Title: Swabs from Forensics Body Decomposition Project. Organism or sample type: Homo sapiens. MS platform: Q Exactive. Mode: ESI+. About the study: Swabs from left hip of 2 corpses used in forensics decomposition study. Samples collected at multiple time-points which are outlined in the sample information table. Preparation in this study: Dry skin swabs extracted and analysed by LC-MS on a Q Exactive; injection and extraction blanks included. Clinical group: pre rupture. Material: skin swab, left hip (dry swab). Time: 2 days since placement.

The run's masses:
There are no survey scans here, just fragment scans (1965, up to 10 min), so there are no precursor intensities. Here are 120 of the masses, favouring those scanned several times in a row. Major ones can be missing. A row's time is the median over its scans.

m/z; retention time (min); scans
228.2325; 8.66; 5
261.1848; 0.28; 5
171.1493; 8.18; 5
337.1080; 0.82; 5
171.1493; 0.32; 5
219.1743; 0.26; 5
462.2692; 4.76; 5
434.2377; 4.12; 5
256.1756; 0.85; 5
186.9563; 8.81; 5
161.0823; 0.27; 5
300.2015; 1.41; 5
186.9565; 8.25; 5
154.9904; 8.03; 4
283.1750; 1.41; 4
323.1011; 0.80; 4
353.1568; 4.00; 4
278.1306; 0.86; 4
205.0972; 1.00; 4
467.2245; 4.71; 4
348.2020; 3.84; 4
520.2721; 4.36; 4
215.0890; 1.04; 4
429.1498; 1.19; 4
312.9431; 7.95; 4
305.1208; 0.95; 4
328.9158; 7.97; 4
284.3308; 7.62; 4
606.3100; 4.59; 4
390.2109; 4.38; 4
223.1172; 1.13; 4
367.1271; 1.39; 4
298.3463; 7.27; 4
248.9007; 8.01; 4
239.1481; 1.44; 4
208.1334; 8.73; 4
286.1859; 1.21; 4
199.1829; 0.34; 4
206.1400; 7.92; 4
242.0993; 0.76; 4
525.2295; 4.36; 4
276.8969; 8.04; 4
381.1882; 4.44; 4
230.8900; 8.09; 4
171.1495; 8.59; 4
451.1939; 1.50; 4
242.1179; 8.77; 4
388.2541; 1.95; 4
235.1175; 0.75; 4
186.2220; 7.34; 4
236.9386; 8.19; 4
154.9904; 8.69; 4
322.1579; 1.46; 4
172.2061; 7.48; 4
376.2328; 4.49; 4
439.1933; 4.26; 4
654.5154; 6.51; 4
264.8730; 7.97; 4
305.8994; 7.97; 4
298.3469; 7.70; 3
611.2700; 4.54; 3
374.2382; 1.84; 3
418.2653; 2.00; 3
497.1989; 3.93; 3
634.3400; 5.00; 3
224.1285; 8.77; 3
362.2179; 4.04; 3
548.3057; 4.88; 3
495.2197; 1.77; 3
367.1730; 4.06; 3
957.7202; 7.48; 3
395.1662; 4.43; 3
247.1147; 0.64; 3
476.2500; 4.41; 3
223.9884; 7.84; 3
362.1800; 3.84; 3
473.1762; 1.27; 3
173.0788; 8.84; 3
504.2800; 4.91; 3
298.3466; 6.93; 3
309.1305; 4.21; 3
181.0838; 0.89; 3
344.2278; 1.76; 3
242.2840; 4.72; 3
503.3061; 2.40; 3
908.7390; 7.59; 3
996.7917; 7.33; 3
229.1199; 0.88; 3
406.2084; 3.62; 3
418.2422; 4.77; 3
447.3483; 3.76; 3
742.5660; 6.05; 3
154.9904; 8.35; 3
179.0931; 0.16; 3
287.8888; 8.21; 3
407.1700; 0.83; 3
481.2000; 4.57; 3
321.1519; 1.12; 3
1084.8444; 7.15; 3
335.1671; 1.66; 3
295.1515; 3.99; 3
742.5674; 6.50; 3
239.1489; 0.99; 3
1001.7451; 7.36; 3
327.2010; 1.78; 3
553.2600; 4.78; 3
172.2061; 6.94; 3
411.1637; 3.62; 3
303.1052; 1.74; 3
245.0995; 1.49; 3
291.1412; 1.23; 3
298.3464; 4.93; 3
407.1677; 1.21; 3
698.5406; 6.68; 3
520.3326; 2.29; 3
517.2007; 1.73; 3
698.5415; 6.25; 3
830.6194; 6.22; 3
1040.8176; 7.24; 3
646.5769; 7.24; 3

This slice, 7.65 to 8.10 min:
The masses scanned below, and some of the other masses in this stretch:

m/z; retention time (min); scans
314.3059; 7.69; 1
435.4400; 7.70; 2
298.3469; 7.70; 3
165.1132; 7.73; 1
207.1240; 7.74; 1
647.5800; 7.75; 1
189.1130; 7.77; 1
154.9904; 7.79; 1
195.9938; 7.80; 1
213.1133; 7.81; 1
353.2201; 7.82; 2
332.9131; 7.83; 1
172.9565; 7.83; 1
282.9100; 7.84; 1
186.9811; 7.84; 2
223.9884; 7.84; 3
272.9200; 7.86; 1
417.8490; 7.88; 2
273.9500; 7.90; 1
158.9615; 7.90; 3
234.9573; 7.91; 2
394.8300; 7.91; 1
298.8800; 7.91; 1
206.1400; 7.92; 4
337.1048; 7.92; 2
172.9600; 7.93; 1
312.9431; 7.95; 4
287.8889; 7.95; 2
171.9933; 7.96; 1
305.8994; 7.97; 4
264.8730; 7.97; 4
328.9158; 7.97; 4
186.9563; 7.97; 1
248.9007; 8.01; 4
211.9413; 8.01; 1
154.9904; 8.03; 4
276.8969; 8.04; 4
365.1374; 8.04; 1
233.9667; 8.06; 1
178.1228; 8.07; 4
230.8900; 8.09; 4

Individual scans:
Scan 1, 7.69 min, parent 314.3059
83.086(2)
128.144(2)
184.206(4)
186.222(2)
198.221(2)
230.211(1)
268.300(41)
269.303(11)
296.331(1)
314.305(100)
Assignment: Likely formula C19H39NO2 ([M+H]+, ion C19H40NO2+). (p = 0.99). Likely class: Carboxylic acids and derivatives.
Peaks:
  83.086 C6H11+
  128.144 C8H18N+
  184.206 C12H26N+
  198.221 C13H28N+
  268.300 C18H38N+ loss of CH2O2
  314.305 C19H40NO2+ (precursor)

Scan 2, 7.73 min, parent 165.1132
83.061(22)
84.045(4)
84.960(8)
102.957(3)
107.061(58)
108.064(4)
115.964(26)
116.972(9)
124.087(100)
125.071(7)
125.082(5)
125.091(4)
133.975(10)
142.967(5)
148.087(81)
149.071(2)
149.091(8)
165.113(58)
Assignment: The ion is C8H13N4+. (p = 1.00).
Peaks:
  83.061 C4H7N2+ loss of C4H6N2
  107.061 C6H7N2+ loss of C2H6N2
  124.087 C6H10N3+ loss of C2H3N
  125.082 C5H9N4+ loss of C3H4
  148.087 C8H10N3+ loss of NH3
  165.113 C8H13N4+ (precursor)

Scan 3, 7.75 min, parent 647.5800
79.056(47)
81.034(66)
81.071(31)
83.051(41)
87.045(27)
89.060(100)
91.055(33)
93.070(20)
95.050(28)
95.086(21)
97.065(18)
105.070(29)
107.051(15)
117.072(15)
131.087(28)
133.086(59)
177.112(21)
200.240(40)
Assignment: Low-mass fragments fit 105.070 C8H9+, 97.065 C6H9O+, 95.086 C7H11+, 95.050 C6H7O+, 93.070 C7H9+, 91.055 C7H7+, 89.060 C4H9O2+, 87.045 C4H7O2+, 81.071 C6H9+, 81.034 C5H5O+.

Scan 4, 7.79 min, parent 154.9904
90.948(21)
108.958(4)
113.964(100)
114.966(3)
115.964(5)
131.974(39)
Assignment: Reads as inorganic or metal-containing ion. (p = 0.80)

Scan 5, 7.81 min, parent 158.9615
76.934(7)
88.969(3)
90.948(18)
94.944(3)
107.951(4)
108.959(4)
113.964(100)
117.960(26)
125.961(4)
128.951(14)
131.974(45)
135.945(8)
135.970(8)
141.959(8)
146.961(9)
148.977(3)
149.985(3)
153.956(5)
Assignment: Reads as salt cluster ion. (p = 0.80)

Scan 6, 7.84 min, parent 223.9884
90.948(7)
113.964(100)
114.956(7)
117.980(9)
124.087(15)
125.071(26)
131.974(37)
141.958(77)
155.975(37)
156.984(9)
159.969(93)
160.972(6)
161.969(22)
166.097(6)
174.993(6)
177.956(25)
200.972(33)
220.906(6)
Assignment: Reads as inorganic or metal-containing ion. (p = 0.80)

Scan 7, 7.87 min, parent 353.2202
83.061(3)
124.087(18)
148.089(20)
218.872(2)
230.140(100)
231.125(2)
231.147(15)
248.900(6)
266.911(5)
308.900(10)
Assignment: Likely magnesium adduct ion: MgC13H35N3O4S+. (p = 0.71)

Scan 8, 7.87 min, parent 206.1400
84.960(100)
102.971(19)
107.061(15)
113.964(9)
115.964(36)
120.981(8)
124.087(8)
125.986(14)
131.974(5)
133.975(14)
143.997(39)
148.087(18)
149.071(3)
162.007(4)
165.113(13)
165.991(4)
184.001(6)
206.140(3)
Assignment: The ion is C10H16N5+. Another ion of the same compound would help confirm this. Some main peaks are unassigned, so the spectrum may be mixed.

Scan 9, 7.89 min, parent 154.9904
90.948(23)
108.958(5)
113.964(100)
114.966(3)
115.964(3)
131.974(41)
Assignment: Reads as inorganic or metal-containing ion. (p = 0.80)

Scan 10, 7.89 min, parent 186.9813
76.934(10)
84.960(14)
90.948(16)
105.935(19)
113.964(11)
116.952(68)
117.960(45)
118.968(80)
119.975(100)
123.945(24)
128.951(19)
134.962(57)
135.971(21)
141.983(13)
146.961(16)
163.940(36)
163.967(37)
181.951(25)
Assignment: Reads as inorganic or metal-containing ion. (p = 0.80)

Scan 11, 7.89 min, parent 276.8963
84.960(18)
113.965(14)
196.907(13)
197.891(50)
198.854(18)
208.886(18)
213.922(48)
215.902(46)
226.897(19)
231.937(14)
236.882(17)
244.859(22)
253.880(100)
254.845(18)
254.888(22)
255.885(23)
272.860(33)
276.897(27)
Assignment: Reads as inorganic or metal-containing ion. (p = 0.80)

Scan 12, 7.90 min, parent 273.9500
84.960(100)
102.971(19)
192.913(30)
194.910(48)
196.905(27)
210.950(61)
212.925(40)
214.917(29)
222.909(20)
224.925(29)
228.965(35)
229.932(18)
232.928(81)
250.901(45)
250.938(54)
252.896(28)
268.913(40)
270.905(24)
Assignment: Reads as inorganic or metal-containing ion. (p = 0.80)

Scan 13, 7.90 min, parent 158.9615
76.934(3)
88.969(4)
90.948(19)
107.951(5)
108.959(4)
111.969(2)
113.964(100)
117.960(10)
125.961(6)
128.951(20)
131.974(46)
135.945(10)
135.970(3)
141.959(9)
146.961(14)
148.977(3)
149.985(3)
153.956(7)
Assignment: Reads as salt cluster ion. (p = 0.80)

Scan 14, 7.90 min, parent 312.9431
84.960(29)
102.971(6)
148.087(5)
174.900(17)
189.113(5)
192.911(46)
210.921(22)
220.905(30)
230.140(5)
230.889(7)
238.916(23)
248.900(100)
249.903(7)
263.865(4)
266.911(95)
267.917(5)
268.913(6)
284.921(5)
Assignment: Reads as inorganic or metal-containing ion. (p = 0.80)

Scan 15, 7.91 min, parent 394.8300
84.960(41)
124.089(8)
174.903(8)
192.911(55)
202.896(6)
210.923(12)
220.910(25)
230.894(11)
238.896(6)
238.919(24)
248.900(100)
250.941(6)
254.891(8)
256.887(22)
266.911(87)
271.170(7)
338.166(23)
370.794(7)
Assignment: Reads as inorganic or metal-containing ion. (p = 0.80)

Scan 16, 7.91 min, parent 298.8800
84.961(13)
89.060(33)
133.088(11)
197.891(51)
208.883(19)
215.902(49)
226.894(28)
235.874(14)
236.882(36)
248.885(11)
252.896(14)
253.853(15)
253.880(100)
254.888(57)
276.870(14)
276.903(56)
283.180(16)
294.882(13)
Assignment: Reads as inorganic or metal-containing ion. (p = 0.80)

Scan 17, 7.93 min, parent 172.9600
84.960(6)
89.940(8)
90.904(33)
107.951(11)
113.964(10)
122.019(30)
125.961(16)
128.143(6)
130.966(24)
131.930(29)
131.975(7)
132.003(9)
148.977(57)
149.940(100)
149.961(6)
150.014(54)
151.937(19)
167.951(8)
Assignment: Reads as inorganic or metal-containing ion. (p = 0.80)

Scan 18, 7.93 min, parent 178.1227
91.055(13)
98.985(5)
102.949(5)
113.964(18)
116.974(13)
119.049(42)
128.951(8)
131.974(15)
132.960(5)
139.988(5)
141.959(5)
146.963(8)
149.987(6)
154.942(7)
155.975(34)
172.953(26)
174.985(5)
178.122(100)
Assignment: Best ion formula, uncertain: C11H16NO+.

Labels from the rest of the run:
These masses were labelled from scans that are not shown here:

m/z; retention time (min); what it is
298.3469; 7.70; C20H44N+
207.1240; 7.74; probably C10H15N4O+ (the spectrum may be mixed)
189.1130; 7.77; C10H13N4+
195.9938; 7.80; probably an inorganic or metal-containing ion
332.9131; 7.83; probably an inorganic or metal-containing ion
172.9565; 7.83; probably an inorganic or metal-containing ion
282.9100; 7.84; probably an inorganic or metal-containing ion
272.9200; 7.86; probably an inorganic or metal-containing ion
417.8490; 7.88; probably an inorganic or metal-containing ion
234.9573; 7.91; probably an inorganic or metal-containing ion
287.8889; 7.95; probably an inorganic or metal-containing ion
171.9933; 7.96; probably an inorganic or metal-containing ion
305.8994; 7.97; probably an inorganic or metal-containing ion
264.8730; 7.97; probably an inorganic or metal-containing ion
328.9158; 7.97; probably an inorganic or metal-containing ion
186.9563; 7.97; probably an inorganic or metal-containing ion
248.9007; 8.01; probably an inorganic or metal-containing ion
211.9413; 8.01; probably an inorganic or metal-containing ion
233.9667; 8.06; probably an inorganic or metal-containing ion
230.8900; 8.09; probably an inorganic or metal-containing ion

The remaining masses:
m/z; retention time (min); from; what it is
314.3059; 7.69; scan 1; probably C19H39NO2 [M+H]+
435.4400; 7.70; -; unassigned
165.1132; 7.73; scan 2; C8H13N4+
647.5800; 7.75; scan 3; unassigned
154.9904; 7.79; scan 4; probably an inorganic or metal-containing ion
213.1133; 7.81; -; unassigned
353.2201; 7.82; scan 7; probably a magnesium adduct ion
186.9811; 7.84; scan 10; probably an inorganic or metal-containing ion
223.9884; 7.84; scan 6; probably an inorganic or metal-containing ion
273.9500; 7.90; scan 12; probably an inorganic or metal-containing ion
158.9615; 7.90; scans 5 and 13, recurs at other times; probably a salt cluster ion (perhaps background, or a peak's tail)
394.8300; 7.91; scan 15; probably an inorganic or metal-containing ion
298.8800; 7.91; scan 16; probably an inorganic or metal-containing ion
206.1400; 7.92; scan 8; probably C10H16N5+ (the spectrum may be mixed)
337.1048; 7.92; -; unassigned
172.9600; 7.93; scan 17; probably an inorganic or metal-containing ion
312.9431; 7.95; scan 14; probably an inorganic or metal-containing ion
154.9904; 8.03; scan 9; probably an inorganic or metal-containing ion
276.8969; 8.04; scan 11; probably an inorganic or metal-containing ion
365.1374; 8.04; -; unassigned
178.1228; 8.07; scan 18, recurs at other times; tentatively C11H16NO+ (perhaps background, or a peak's tail)